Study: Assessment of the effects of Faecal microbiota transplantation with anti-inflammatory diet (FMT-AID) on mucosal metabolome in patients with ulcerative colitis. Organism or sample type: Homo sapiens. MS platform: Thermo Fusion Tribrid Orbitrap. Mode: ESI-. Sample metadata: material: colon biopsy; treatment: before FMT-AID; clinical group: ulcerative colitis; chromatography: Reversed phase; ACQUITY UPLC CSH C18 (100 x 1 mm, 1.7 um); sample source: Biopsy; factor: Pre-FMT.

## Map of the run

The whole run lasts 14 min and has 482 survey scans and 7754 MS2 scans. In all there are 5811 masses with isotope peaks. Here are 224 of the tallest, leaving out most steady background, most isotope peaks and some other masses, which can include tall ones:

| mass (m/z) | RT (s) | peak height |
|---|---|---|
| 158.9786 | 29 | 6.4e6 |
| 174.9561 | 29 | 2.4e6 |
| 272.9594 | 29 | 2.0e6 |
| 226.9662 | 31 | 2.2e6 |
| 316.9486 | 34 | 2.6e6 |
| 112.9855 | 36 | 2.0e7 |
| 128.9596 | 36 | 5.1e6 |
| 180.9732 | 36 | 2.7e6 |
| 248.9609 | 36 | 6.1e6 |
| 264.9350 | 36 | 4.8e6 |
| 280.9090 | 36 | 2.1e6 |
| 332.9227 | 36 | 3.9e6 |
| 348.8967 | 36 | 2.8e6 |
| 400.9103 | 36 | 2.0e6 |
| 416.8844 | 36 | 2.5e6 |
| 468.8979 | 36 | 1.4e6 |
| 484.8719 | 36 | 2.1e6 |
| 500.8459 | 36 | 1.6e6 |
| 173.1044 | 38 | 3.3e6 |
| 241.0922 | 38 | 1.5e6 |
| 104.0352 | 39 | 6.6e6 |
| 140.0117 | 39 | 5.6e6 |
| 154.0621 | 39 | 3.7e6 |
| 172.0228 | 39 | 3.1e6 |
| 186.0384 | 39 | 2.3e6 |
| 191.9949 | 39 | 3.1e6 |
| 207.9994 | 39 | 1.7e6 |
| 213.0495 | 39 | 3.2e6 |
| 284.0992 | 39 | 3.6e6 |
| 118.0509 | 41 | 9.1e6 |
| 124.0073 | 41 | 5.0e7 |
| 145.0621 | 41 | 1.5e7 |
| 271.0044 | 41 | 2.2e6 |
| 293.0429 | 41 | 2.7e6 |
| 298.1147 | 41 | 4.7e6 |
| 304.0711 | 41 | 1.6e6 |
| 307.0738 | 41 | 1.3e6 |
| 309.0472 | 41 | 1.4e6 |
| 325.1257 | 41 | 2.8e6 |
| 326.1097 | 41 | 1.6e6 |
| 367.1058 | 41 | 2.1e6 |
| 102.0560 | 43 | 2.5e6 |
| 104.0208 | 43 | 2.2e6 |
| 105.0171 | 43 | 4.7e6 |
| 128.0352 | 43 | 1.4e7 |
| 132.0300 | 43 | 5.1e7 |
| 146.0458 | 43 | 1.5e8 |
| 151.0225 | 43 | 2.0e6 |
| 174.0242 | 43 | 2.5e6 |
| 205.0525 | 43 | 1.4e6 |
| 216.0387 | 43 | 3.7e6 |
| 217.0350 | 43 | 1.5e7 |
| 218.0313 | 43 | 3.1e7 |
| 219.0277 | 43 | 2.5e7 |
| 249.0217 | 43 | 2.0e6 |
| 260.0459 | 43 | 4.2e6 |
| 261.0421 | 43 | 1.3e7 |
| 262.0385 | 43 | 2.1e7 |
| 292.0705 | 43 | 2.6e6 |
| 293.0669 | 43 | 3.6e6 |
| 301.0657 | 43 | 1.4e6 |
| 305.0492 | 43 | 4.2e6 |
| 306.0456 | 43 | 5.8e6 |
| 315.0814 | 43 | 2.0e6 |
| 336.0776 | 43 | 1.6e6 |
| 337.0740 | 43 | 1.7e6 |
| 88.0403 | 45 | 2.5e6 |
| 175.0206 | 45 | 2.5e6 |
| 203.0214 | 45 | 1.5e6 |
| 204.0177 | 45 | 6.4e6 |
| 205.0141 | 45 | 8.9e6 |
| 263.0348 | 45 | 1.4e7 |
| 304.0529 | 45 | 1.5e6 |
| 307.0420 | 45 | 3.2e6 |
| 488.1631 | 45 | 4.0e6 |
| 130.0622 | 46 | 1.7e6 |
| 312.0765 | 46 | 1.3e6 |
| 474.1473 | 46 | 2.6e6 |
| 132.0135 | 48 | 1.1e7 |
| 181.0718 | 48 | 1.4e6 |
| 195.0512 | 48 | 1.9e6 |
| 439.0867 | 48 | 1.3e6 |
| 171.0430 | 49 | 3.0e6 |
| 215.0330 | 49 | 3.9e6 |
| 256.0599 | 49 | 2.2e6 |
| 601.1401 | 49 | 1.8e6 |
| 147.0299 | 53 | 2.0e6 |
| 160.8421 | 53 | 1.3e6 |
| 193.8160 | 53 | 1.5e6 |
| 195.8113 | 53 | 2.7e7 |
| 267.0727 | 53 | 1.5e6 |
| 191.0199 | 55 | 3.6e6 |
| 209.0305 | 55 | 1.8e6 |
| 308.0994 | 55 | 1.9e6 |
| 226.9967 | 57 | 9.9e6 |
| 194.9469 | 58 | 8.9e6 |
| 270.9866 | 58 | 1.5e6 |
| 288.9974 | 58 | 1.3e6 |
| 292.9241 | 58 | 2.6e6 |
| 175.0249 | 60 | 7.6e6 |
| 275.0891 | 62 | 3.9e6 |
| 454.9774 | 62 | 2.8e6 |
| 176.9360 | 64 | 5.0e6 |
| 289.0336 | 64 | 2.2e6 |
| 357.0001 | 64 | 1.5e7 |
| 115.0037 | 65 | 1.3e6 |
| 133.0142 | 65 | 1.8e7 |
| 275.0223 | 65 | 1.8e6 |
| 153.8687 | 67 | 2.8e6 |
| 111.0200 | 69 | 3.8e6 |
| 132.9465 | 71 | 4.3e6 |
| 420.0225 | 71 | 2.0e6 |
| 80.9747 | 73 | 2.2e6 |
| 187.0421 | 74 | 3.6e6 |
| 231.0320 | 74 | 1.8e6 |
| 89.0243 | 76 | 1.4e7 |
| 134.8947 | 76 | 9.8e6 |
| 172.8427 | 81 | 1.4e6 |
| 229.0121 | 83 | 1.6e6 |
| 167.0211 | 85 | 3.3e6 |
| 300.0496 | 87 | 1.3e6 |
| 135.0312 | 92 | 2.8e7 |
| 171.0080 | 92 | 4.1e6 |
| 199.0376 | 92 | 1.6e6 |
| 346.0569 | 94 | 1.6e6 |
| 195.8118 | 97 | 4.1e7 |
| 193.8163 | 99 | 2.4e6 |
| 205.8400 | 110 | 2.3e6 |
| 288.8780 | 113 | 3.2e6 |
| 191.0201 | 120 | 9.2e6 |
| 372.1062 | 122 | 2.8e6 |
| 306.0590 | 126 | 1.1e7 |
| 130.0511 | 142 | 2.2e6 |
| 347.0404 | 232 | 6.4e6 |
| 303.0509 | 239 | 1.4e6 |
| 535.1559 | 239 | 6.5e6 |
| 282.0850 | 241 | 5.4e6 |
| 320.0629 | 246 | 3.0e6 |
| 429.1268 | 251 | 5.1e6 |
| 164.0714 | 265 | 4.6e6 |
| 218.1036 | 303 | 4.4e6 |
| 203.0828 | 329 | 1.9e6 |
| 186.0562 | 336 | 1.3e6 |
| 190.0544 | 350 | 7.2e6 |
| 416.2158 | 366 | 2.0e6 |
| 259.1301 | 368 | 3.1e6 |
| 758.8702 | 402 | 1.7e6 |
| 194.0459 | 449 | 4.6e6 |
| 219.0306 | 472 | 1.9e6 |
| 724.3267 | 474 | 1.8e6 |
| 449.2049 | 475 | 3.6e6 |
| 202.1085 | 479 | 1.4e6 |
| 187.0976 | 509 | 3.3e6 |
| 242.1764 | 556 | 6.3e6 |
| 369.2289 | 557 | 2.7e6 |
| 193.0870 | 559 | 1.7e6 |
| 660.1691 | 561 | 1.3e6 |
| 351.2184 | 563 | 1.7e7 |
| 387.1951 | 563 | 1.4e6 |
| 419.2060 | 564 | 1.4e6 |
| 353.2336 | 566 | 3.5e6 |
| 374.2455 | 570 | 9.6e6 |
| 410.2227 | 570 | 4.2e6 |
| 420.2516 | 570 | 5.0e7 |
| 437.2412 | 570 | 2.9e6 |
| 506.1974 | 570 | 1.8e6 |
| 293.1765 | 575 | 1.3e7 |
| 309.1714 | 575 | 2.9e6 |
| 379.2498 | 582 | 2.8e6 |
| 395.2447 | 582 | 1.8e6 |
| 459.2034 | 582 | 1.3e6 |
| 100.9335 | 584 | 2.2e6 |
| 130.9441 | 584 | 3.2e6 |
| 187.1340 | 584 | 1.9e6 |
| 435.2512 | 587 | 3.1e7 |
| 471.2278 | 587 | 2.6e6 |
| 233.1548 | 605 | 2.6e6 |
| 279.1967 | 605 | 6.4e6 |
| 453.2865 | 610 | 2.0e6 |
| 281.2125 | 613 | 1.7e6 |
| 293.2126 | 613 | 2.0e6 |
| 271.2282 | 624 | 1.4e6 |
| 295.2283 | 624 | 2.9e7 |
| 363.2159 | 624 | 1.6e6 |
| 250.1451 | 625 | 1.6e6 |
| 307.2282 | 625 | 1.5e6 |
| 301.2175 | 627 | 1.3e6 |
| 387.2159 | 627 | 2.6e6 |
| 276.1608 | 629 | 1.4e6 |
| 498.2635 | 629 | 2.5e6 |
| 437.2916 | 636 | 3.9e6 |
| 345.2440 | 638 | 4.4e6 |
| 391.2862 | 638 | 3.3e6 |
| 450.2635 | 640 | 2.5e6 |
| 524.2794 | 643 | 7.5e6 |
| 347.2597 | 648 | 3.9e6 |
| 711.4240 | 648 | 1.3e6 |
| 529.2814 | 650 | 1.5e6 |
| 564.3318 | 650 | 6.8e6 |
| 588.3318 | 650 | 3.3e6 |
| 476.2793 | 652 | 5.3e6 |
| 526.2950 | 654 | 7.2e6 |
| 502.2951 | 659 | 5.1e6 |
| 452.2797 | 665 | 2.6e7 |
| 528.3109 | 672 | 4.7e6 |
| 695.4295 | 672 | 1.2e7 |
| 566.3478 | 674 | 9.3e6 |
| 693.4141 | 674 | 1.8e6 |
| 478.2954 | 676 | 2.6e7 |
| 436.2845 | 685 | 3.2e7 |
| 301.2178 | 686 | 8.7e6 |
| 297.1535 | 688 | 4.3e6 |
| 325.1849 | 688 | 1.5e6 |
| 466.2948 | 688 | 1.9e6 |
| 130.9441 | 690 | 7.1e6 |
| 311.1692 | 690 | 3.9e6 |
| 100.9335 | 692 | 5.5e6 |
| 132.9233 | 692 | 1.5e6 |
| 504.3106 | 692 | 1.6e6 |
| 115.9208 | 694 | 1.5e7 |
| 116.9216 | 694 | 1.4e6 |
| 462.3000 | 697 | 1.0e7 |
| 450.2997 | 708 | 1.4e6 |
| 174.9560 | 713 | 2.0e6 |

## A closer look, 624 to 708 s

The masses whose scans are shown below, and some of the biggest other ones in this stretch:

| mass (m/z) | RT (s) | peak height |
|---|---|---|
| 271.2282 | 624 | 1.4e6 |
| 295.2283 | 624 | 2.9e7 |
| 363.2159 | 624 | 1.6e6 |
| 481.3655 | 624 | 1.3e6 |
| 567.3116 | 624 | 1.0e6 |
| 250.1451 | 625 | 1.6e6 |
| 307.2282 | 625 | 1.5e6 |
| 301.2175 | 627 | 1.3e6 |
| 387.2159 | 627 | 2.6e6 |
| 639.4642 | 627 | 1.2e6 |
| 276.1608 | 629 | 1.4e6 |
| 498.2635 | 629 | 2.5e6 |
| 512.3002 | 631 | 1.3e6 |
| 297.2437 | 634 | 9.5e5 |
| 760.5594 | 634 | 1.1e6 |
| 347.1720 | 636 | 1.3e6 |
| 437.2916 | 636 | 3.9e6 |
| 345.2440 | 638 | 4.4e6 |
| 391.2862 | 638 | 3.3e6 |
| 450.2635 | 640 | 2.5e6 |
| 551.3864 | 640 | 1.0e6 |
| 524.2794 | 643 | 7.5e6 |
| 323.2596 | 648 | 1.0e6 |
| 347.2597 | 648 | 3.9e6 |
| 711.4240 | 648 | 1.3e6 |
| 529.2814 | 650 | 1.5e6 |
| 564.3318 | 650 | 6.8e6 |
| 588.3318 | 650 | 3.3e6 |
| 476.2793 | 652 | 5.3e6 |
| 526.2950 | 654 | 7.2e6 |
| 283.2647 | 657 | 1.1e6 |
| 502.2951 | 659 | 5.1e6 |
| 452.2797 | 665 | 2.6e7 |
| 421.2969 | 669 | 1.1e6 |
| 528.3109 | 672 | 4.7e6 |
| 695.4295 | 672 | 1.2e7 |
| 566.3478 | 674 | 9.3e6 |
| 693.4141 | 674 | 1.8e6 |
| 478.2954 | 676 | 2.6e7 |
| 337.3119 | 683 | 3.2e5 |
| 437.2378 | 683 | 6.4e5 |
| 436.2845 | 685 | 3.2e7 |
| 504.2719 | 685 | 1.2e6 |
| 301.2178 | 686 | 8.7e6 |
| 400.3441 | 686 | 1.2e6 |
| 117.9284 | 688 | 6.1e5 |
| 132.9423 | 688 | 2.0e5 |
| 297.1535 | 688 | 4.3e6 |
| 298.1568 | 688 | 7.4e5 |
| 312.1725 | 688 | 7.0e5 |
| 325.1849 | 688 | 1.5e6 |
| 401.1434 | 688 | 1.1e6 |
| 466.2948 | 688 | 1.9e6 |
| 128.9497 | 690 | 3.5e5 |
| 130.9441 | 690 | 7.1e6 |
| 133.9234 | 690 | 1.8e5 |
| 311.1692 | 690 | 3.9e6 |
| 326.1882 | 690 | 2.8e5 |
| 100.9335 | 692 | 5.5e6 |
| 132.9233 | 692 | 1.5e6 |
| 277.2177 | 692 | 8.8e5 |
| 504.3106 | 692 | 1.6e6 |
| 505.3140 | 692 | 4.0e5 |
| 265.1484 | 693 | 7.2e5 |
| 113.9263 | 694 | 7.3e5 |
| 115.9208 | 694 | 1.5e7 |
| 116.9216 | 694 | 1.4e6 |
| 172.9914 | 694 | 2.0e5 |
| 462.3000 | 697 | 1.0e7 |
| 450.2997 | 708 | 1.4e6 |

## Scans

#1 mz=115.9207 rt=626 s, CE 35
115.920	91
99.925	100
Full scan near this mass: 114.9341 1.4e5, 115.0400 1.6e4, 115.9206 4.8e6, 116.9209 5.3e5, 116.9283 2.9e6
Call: Reads as inorganic or metal-containing ion. This scan alone may not settle the call.

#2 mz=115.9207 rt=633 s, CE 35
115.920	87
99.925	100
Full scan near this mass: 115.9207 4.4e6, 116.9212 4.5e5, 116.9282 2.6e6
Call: Reads as inorganic or metal-containing ion. This scan alone may not settle the call.

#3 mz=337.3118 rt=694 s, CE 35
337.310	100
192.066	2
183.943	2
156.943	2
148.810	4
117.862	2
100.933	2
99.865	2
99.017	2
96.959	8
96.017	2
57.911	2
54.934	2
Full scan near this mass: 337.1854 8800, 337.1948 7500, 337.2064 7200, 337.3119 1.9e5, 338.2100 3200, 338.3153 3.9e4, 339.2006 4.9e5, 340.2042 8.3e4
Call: Ion formula probably C22H41O2-. May be an in-source fragment.

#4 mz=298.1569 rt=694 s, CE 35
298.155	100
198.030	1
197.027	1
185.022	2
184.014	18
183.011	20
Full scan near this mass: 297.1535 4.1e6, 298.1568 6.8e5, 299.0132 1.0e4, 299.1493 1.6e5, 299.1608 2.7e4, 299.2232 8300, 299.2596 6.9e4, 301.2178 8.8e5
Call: Composition C16H25O3S-; not identified further. What was isolated is the M+1 isotope of that ion.

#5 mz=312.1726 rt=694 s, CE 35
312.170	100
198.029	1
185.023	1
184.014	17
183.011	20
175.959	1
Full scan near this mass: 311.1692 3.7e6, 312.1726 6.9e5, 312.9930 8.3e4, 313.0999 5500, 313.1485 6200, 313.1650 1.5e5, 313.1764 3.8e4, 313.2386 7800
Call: C17H27O3S-; most likely C17H28O3S as [M-H]-. No structure assigned. Likely class: Benzene and substituted derivatives. What was isolated is the M+1 isotope of that ion.

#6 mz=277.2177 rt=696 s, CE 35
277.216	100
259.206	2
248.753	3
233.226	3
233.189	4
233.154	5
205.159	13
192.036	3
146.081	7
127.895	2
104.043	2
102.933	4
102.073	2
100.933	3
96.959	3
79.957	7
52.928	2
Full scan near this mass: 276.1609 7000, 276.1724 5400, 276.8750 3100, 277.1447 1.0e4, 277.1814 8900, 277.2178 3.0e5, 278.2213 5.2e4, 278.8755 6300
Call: Composition C18H29O2-; not identified further.

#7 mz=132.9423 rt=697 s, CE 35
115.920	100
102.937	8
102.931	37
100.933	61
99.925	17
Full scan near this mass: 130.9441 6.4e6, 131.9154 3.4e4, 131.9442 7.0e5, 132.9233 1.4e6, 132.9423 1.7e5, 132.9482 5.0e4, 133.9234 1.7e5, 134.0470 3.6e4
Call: Reads as inorganic or metal-containing ion. The spectrum may be mixed.

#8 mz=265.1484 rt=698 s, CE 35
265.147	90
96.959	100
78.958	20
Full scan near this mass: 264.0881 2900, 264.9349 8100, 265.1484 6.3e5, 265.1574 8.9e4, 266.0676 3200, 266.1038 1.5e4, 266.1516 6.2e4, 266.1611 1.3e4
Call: [M-H]- of C12H26O4S; probably Dodecyl sulfate, CCCCCCCCCCCCOS(=O)(=O)O or a near isomer. Likely class: Organic sulfuric acids and derivatives.
Assigned peaks: 265.147 = C12H25O4S- (precursor); 96.959 = HO4S-

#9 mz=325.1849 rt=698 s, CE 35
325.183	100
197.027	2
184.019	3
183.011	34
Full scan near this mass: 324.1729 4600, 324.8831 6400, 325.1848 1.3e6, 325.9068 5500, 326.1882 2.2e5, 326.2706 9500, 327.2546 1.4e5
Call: [M-H]- of C18H30O3S; a weak lead is 4-dodecan-6-ylbenzenesulfonic acid, CCCCCCC(CCCCC)c1ccc(S(=O)(=O)O)cc1 or something close to it. Likely class: Benzene and substituted derivatives.
Assigned peaks: 325.183 = C18H29O3S- (precursor); 197.027 = C9H9O3S-; 183.011 = C8H7O3S-

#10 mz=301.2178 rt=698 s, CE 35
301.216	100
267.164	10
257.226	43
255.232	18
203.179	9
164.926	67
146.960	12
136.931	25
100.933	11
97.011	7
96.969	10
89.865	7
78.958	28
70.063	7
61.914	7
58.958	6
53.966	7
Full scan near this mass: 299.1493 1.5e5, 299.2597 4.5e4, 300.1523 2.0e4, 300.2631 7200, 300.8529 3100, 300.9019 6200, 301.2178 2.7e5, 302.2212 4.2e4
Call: Composition C20H29O2-; not identified further. Some main peaks are unassigned, so the spectrum may be mixed.

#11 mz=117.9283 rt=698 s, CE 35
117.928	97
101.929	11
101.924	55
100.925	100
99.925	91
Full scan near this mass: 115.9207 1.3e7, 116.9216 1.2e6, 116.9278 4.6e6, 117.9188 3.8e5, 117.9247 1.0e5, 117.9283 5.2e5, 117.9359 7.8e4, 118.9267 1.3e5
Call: Reads as inorganic or metal-containing ion. This scan alone may not settle the call. The spectrum may be mixed.

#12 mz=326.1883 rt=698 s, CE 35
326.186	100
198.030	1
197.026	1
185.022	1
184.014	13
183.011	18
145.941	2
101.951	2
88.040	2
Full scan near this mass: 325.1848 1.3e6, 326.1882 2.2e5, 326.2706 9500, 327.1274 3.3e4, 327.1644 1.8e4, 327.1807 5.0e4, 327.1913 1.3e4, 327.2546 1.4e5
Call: C18H29O3S-; most likely C18H30O3S as [M-H]-. No structure assigned. Likely class: Benzene and substituted derivatives. What was isolated is the M+1 isotope of that ion.

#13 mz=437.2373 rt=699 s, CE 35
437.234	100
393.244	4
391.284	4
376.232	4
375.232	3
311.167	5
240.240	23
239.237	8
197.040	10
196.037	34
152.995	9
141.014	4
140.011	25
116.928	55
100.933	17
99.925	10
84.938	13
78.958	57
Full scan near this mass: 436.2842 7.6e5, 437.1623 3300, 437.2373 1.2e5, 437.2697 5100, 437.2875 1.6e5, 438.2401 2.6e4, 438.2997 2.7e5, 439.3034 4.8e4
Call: Ion formula probably C24H37O5S-. Another ion of the same compound would help confirm this. The spectrum may be mixed.

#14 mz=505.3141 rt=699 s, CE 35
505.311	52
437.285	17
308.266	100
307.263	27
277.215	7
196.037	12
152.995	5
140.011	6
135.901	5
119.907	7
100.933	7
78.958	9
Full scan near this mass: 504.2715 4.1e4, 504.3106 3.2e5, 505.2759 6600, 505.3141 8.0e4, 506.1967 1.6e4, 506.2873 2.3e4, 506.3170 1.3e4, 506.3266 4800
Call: Composition C25H47NO7P-; not identified further. What was isolated is the M+1 isotope of that ion.

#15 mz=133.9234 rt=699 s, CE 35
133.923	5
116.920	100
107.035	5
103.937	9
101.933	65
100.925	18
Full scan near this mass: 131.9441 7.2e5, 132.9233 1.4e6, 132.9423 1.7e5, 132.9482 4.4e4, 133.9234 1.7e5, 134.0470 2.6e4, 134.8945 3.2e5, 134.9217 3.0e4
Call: Reads as inorganic or metal-containing ion.

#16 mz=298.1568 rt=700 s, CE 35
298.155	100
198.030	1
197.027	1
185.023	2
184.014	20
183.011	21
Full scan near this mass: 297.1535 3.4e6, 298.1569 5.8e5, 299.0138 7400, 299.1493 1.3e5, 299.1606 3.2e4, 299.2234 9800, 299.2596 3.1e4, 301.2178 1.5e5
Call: C16H25O3S-; most likely C16H26O3S as [M-H]-. No structure assigned. Likely class: Benzene and substituted derivatives. What was isolated is the M+1 isotope of that ion.

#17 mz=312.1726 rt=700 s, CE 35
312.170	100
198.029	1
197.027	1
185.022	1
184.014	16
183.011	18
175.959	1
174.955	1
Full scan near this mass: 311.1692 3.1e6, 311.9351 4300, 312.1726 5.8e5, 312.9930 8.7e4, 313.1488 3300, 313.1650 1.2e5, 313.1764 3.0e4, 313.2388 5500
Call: C17H27O3S-; most likely C17H28O3S as [M-H]-. No structure assigned. Likely class: Benzene and substituted derivatives. What was isolated is the M+1 isotope of that ion.

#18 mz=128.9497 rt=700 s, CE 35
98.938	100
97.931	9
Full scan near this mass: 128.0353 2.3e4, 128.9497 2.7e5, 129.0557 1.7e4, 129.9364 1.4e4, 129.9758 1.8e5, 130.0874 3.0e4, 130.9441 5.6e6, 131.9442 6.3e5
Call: Reads as inorganic or metal-containing ion.

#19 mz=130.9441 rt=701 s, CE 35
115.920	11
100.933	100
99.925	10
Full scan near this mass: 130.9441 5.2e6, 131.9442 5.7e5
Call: Reads as inorganic or metal-containing ion.

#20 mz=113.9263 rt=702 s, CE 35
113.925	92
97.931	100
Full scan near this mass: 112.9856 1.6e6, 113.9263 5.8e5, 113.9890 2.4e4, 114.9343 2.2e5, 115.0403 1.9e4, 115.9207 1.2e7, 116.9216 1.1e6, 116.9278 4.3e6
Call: Reads as inorganic or metal-containing ion.

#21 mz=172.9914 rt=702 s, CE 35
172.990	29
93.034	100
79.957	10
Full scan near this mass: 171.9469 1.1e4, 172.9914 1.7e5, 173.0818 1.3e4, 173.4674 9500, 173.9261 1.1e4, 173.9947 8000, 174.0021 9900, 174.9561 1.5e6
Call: [M-H]- of C6H6O4S; best candidate, uncertain: Phenylsulfate, O=S(=O)(O)Oc1ccccc1.
Assigned peaks: 172.990 = C6H5O4S- (precursor); 93.034 = C6H5O- loss of SO3
Chance of each structure for C6H6O4S [M-H]-: 0.50 Phenylsulfate, O=S(=O)(O)Oc1ccccc1; 0.50 something else

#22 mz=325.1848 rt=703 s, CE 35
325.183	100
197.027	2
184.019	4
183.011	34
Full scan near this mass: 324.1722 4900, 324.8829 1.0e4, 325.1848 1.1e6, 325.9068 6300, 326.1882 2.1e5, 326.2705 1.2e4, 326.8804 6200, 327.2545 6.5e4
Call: [M-H]- of C18H30O3S; a weak lead is 4-dodecan-6-ylbenzenesulfonic acid, CCCCCCC(CCCCC)c1ccc(S(=O)(=O)O)cc1 or something close to it. Likely class: Benzene and substituted derivatives.
Assigned peaks: 325.183 = C18H29O3S- (precursor); 197.027 = C9H9O3S-; 184.019 = C8H8O3S-•; 183.011 = C8H7O3S-

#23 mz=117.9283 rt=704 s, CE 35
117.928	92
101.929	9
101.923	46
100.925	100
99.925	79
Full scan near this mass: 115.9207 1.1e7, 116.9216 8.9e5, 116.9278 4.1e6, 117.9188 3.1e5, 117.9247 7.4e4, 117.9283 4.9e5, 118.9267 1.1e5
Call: Reads as inorganic or metal-containing ion. This scan alone may not settle the call.

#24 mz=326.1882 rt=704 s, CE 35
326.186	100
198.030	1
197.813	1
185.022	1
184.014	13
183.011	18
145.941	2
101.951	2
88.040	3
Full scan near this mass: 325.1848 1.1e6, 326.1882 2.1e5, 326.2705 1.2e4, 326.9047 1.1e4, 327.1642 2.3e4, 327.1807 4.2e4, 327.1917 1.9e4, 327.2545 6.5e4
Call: Composition C18H29O3S-; not identified further. What was isolated is the M+1 isotope of that ion.

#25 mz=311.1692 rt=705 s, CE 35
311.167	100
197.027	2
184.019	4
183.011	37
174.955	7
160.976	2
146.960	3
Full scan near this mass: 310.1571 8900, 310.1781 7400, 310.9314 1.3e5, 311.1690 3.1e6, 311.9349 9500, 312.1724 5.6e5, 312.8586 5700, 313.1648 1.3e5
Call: C17H27O3S-; most likely C17H28O3S as [M-H]-. No structure assigned. Likely class: Benzene and substituted derivatives.
Assigned peaks: 311.167 = C17H27O3S- (precursor); 197.027 = C9H9O3S-; 183.011 = C8H7O3S-
Chance of each structure for C17H28O3S [M-H]-: 0.12 4-undecan-3-ylbenzenesulfonic acid, CCCCCCCCC(CC)c1ccc(S(=O)(=O)O)cc1; 0.11 4-undecan-6-ylbenzenesulfonic acid, CCCCCC(CCCCC)c1ccc(S(=O)(=O)O)cc1; 0.06 4-undecan-2-ylbenzenesulfonic acid, CCCCCCCCCC(C)c1ccc(S(=O)(=O)O)cc1; 0.05 C11-LAS, CCCCCCC(CCCC)c1ccc(S(=O)(=O)O)cc1; 0.66 something else

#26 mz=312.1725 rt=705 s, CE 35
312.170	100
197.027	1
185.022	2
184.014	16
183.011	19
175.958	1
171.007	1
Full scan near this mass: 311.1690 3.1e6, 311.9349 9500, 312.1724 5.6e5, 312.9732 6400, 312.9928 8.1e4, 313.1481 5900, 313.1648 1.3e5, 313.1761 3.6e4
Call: C17H27O3S-; most likely C17H28O3S as [M-H]-. No structure assigned. Likely class: Benzene and substituted derivatives. What was isolated is the M+1 isotope of that ion.

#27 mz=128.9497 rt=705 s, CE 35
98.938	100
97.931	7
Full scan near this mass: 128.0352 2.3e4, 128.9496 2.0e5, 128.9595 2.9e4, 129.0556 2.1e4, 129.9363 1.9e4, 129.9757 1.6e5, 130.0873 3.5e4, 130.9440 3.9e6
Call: Reads as inorganic or metal-containing ion.

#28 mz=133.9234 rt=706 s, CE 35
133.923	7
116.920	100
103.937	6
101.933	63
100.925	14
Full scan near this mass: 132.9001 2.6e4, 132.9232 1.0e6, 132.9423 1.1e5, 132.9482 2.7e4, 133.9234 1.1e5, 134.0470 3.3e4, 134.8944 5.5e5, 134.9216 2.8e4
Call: Reads as inorganic or metal-containing ion.

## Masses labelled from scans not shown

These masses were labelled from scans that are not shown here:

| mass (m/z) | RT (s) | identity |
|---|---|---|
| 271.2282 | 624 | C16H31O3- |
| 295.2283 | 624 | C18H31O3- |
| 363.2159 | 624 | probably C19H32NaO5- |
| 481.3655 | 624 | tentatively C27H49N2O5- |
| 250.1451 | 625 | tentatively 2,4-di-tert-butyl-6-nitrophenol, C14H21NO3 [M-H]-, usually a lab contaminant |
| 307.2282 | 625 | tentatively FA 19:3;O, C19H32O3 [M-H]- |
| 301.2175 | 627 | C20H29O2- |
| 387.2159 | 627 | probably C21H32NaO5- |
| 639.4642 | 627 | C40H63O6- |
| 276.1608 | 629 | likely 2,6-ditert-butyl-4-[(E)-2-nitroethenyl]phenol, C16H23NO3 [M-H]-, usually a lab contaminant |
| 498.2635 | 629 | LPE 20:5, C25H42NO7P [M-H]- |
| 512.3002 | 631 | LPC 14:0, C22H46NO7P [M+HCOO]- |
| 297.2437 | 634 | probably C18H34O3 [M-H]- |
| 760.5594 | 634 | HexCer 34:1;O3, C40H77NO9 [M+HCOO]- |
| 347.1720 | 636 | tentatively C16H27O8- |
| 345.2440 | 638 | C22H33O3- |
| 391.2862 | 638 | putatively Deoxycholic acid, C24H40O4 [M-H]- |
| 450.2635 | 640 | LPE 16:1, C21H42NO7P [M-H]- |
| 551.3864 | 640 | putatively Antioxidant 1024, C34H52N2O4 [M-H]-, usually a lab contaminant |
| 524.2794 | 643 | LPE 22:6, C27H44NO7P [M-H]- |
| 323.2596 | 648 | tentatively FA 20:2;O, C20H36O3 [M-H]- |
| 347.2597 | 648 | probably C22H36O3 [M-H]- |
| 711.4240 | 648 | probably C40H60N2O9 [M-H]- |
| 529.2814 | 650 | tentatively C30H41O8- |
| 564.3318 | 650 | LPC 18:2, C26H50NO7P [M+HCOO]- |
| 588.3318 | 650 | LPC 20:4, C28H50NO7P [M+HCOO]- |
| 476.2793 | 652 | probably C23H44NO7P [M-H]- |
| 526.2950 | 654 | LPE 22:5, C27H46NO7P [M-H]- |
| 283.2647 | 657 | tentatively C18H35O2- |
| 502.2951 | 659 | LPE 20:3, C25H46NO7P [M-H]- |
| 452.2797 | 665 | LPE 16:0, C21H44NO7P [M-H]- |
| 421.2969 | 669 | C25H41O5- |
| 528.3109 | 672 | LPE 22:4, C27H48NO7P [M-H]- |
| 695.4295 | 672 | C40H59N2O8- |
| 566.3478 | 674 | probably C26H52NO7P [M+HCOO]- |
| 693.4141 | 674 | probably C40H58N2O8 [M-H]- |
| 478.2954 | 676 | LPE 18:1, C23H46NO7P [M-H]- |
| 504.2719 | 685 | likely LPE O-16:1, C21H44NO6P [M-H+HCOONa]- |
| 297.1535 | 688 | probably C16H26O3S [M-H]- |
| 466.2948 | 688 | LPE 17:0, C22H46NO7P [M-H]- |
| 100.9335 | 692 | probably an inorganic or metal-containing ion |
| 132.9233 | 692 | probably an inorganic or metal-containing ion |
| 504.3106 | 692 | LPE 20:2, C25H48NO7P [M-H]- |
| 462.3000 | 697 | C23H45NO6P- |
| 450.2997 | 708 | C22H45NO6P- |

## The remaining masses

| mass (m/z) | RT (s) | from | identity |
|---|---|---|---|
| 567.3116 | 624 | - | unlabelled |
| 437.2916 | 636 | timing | probably [M+HCOO]- of the molecule that gives 391.2862 (putatively Deoxycholic acid) |
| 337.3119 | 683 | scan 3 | tentatively C22H41O2- |
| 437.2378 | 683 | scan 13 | tentatively C24H37O5S- (the spectrum may be mixed) |
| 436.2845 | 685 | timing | probably [M-H]- of the molecule that gives 504.2719 (likely LPE O-16:1) |
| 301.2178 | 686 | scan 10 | probably C20H29O2- (the spectrum may be mixed) |
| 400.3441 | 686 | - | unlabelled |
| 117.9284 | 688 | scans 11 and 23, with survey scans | probably an isotope peak of 115.9208 |
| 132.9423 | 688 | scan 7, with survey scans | probably an isotope peak of 130.9441 |
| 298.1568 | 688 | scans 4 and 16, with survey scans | probably an isotope peak of 297.1535 |
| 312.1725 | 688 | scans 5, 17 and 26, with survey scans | probably an isotope peak of 311.1692 |
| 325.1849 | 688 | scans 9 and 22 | tentatively 4-dodecan-6-ylbenzenesulfonic acid or an isomer, C18H30O3S [M-H]-, usually a lab contaminant |
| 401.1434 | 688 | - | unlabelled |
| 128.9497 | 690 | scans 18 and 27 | probably an inorganic or metal-containing ion |
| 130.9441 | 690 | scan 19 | probably an inorganic or metal-containing ion |
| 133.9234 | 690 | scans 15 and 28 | probably an inorganic or metal-containing ion |
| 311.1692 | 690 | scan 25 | probably C17H28O3S [M-H]- |
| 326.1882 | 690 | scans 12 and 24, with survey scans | probably an isotope peak of 325.1849 |
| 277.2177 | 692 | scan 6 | probably C18H29O2- |
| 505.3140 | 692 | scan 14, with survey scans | probably an isotope peak of 504.3106 |
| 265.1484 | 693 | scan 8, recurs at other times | likely Dodecyl sulfate or an isomer, C12H26O4S [M-H]-, usually a lab contaminant (perhaps background, or a peak's tail) |
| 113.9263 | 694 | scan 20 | probably an inorganic or metal-containing ion |
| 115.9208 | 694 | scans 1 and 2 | probably an inorganic or metal-containing ion |
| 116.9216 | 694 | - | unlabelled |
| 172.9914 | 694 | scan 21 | tentatively Phenylsulfate, C6H6O4S [M-H]- |

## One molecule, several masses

- At 638 s, 2 masses probably come from one molecule, putatively Deoxycholic acid (C24H40O4): 391.2862 [M-H]- and 437.2916 [M+HCOO]-.
- At 685 s, 2 masses probably come from one molecule, likely LPE O-16:1 (C21H44NO6P): 504.2719 [M-H+HCOONa]- and 436.2845 [M-H]-.